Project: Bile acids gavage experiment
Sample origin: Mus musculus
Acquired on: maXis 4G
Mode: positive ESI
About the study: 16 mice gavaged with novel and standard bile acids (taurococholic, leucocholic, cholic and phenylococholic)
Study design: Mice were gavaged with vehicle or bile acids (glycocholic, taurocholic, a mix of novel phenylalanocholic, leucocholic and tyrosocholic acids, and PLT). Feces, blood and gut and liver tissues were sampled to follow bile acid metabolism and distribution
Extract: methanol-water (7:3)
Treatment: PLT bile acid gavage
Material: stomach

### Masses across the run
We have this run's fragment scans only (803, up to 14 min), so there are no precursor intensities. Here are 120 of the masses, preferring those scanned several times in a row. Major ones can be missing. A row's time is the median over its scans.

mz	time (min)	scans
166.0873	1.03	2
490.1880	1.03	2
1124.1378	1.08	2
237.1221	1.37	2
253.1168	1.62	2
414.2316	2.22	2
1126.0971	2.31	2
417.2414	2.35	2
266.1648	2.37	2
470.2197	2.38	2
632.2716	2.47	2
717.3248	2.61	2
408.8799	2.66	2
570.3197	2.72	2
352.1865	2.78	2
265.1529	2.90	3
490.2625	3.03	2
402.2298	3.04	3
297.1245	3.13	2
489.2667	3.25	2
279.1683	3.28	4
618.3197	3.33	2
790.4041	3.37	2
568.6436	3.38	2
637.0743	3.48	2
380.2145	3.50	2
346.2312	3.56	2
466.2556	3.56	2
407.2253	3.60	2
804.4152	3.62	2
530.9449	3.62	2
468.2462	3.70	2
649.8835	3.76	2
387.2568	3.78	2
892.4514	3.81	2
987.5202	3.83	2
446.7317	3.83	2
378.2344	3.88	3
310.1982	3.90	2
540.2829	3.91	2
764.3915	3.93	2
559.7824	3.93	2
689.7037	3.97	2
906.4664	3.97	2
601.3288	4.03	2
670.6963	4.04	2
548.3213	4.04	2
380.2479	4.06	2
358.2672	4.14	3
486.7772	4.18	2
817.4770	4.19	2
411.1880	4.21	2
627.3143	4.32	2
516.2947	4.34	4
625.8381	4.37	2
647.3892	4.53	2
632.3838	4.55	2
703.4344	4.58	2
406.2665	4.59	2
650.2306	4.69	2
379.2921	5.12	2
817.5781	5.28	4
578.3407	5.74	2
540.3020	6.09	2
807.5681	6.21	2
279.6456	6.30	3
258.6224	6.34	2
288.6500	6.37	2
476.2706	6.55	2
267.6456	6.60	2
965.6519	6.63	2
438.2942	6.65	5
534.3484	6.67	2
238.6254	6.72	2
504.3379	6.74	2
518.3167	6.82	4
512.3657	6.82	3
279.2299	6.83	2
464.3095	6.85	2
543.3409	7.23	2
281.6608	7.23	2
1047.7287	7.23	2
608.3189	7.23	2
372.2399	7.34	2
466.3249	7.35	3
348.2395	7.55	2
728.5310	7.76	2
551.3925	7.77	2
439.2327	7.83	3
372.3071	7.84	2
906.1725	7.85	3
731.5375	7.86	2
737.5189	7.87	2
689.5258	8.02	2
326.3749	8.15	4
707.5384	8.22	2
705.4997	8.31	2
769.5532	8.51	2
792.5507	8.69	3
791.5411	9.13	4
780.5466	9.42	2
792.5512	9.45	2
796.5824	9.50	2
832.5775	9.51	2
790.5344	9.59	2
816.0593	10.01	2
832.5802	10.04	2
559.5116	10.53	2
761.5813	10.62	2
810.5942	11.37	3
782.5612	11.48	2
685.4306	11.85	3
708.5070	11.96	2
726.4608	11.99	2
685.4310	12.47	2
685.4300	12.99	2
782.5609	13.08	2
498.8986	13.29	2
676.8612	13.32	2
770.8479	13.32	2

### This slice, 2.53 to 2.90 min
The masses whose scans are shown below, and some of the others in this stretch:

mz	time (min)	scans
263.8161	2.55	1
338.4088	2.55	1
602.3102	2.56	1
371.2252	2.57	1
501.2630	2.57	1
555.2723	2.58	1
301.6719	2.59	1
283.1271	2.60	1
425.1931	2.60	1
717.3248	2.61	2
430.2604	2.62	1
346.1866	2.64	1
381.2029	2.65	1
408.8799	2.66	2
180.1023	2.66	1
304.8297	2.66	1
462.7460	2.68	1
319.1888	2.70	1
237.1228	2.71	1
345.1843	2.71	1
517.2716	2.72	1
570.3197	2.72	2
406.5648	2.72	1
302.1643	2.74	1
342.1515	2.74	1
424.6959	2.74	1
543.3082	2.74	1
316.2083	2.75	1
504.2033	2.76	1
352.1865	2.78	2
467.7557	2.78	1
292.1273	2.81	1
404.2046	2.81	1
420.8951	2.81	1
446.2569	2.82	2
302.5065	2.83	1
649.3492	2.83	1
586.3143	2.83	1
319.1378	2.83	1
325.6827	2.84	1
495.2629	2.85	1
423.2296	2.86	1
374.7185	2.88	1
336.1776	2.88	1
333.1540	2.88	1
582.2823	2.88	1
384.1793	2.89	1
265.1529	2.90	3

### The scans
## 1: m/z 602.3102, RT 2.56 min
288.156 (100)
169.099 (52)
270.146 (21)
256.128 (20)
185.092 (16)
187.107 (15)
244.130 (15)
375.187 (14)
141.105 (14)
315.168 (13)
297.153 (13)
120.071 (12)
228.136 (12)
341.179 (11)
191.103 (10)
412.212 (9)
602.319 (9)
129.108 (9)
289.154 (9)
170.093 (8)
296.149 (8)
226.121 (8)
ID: Tentative composition C25H44N7O10+. Another ion of the same compound would help confirm this. Confidence 0.55.
Annotated peaks:
- m/z 602.319 C25H44N7O10+ (precursor)
- m/z 375.187 C15H27N4O7+
- m/z 191.103 C7H15N2O4+
- m/z 187.107 C8H15N2O3+
- m/z 185.092 C8H13N2O3+
- m/z 170.093 C7H12N3O2+

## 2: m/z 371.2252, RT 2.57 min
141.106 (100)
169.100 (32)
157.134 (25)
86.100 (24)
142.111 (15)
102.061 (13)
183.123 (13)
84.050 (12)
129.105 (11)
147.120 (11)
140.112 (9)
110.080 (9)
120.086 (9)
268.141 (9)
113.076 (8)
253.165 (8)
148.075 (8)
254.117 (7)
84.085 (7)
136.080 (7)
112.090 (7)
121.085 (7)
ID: Tentative composition C17H31N4O5+. A better scan would help confirm this. Much of the strong signal is not assigned to this ion.

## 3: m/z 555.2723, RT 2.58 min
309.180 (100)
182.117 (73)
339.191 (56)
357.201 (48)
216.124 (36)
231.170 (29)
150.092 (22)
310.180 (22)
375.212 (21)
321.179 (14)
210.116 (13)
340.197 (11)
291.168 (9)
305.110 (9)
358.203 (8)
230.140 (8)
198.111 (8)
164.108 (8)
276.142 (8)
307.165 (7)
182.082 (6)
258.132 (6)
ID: Precursor loses C6H12O6 to 375.212, C12H20O10 to 231.170. Fragments with one fitting formula: 164.108 C10H14NO+.

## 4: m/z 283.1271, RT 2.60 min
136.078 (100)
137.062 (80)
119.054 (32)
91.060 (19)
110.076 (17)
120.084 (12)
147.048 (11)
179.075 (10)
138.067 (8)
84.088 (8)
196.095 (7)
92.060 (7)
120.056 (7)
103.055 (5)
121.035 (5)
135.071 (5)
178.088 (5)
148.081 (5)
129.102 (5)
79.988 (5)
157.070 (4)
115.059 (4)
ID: Composition C13H19N2O5+; not identified further. A better scan would help confirm this. Much of the strong signal is not assigned to this ion.

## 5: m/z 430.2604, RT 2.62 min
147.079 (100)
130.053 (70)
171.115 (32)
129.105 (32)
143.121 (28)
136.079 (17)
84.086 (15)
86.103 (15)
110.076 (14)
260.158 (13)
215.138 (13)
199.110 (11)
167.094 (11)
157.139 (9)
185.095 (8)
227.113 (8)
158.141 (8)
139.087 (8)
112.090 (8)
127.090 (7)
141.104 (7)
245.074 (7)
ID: Tentative composition C19H36N5O6+. A better scan would help confirm this. Confidence 0.52.
Annotated peaks:
- m/z 227.113 C9H15N4O3+
- m/z 199.110 C12H13N3+•
- m/z 167.094 C7H11N4O+
- m/z 158.141 C6H16N5+
- m/z 147.079 C8H9N3+•
- m/z 139.087 C7H11N2O+
- m/z 130.053 C8H6N2+•

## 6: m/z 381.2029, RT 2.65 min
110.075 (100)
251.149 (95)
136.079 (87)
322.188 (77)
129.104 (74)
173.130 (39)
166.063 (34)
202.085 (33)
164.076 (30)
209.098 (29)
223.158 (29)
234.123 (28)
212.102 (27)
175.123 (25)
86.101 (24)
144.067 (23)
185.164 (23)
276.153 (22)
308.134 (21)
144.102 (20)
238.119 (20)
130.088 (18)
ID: Fragments with one fitting formula: 130.088 C6H12NO2+.

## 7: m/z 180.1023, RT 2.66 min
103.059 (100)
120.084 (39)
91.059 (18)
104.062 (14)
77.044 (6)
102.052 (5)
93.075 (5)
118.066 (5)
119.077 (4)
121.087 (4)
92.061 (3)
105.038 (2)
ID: Tentative composition C10H14NO2+. A better scan would help confirm this. Much of the strong signal is not assigned to this ion.

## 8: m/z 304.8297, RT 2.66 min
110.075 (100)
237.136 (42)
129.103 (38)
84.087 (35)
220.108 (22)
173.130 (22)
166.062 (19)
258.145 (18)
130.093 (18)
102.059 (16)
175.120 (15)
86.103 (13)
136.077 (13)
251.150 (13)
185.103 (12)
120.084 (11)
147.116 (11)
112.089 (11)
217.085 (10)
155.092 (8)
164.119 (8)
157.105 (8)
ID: Unknown.

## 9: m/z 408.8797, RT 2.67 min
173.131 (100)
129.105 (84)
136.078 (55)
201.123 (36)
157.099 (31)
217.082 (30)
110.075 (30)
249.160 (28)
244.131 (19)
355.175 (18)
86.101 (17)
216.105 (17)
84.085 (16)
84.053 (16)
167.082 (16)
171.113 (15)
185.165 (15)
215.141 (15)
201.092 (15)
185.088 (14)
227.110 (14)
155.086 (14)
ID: Fragments with one fitting formula: 155.086 C12H11+.

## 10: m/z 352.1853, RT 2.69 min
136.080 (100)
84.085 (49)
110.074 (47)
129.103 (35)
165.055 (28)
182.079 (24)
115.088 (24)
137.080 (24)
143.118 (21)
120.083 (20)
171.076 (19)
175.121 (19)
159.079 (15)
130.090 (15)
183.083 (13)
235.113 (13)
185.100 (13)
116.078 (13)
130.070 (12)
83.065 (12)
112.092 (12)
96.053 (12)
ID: Tentative composition C17H26N3O5+. Much of the strong signal is not assigned to this ion.

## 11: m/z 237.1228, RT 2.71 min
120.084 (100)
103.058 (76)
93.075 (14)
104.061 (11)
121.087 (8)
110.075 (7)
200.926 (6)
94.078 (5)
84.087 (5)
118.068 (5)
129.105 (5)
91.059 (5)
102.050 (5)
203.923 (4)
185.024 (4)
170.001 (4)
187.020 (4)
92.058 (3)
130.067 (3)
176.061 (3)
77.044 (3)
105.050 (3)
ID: Likely formula C12H16N2O3 ([M+H]+, ion C12H17N2O3+). Much of the strong signal is not assigned to this ion.

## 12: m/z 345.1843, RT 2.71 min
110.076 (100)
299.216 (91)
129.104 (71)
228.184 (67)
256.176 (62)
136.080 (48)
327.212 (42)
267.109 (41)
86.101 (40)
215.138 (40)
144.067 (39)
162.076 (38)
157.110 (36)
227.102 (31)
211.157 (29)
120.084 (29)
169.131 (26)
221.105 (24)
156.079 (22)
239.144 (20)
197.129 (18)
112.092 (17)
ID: Unassigned.

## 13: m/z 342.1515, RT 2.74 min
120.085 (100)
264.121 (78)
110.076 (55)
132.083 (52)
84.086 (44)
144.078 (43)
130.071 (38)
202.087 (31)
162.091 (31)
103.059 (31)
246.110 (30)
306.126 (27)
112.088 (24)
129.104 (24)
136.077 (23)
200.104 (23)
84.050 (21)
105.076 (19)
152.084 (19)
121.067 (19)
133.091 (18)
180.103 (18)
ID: Precursor loses C6H10O5 to 180.103, C6H12O6 to 162.091. Fragments with one fitting formula: 136.077 C8H10NO+. Commonly read as 136.077 (tyrosine immonium), though other structures fit.

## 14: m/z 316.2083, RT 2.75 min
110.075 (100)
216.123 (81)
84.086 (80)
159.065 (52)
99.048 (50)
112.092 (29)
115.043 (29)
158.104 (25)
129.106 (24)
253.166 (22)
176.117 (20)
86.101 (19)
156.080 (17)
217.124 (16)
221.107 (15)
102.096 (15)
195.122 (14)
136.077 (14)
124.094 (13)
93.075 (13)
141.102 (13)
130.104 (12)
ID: Tentative composition C16H30NO5+. A better scan would help confirm this. Much of the strong signal is not assigned to this ion.

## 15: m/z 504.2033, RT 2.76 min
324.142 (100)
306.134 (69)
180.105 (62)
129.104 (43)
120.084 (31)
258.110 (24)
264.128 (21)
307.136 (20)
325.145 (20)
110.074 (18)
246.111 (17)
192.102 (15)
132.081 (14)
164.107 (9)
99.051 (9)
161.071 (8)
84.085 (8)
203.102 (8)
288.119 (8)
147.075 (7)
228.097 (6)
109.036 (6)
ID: Precursor loses C6H12O6 to 324.142. Fragments with one fitting formula: 132.081 C9H10N+.

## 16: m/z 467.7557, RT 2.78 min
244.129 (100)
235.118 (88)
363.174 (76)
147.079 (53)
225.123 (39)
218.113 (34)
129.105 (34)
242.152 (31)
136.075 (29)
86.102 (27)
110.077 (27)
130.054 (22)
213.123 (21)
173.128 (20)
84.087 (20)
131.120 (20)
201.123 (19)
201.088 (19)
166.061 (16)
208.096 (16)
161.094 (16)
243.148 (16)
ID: Unknown.

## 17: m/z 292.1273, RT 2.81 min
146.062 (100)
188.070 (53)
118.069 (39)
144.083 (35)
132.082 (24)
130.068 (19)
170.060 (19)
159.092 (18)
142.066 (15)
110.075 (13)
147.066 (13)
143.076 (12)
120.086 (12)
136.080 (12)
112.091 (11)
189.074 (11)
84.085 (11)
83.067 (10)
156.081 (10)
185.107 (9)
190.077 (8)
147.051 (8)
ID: Likely formula C14H17N3O4 ([M+H]+, ion C14H18N3O4+). Much of the strong signal is not assigned to this ion.

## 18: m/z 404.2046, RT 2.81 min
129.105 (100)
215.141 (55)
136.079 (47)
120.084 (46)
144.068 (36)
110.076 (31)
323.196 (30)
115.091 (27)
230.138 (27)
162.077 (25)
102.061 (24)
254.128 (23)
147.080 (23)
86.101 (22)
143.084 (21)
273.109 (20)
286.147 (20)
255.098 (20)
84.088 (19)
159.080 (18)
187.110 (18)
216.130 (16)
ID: Unknown.

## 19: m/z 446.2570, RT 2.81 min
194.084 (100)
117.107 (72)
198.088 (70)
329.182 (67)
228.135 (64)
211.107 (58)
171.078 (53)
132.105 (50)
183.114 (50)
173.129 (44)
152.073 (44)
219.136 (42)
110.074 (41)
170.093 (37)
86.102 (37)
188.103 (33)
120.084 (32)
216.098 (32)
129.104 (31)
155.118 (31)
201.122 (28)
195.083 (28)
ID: Fragments with one fitting formula: 129.104 C6H13N2O+.

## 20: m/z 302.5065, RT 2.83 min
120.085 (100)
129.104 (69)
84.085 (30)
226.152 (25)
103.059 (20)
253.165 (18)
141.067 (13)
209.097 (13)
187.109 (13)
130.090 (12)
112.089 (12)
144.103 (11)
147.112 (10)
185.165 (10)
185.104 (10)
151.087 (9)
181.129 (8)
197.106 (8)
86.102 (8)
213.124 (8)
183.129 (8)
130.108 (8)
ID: No annotation.

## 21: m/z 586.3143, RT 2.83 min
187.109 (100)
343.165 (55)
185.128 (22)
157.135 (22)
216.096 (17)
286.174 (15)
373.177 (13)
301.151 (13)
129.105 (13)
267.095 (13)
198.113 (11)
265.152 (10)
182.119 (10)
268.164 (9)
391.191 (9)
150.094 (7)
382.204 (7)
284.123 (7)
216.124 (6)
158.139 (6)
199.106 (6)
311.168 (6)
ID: Likely formula C25H43N7O9 ([M+H]+, ion C25H44N7O9+). A better scan would help confirm this. Confidence 0.83.
Annotated peaks:
- m/z 391.191 C14H27N6O7+
- m/z 343.165 C16H25NO7+•
- m/z 265.152 C9H21N4O5+
- m/z 216.096 C6H12N6O3+•
- m/z 198.113 C10H16NO3+
- m/z 187.109 C8H15N2O3+
- m/z 185.128 C9H17N2O2+
- m/z 182.119 C10H16NO2+
- m/z 157.135 C8H17N2O+

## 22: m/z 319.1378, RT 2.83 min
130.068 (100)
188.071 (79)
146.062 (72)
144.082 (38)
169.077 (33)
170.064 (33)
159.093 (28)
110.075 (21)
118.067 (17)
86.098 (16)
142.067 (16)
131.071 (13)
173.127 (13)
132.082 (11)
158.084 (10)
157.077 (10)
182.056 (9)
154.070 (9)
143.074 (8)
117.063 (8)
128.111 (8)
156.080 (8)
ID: Composition C15H19N4O4+; not identified further. Much of the strong signal is not assigned to this ion.

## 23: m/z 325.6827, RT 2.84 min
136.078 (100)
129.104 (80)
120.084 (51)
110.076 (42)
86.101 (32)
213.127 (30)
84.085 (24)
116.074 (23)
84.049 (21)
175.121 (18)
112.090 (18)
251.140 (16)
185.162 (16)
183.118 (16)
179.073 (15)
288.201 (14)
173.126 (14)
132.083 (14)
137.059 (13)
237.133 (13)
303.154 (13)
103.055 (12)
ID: Fragments with one fitting formula: 103.055 C8H7+.

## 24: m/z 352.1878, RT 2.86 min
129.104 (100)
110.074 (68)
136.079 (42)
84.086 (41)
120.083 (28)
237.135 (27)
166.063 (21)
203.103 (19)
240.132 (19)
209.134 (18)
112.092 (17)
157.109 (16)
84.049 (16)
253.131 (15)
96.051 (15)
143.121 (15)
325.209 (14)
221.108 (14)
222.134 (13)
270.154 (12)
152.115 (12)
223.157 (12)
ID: Tentative composition C14H30N3O5S+. Another ion of the same compound would help confirm this.

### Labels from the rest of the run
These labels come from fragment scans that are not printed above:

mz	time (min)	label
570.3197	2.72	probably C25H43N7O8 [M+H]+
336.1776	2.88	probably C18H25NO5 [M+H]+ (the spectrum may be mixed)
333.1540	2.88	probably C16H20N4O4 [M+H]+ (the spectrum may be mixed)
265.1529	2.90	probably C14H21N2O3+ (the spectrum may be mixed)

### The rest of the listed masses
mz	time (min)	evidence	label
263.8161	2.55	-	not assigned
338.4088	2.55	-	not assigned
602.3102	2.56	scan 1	tentatively C25H44N7O10+
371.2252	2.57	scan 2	tentatively C17H31N4O5+ (the spectrum may be mixed)
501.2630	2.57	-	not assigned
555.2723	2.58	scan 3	not assigned
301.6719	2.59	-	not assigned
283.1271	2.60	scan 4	probably C13H19N2O5+ (the spectrum may be mixed)
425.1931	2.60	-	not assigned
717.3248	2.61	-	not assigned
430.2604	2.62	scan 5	tentatively C19H36N5O6+
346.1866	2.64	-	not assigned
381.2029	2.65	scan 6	not assigned
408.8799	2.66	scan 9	not assigned
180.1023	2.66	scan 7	tentatively C10H14NO2+ (the spectrum may be mixed)
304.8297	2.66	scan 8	not assigned
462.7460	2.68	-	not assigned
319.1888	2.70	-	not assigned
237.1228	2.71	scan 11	probably C12H16N2O3 [M+H]+ (the spectrum may be mixed)
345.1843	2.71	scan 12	not assigned
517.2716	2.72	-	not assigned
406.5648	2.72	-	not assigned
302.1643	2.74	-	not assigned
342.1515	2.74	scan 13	not assigned
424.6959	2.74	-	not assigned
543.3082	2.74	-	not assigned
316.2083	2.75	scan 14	tentatively C16H30NO5+ (the spectrum may be mixed)
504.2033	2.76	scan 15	not assigned
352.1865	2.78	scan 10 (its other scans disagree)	tentatively C17H26N3O5+ (the spectrum may be mixed)
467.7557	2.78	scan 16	not assigned
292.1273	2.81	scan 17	probably C14H17N3O4 [M+H]+ (the spectrum may be mixed)
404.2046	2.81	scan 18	not assigned
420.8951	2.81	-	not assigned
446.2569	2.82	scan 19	not assigned
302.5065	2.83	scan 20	not assigned
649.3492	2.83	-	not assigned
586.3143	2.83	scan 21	probably C25H43N7O9 [M+H]+
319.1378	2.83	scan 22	probably C15H19N4O4+ (the spectrum may be mixed)
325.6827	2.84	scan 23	not assigned
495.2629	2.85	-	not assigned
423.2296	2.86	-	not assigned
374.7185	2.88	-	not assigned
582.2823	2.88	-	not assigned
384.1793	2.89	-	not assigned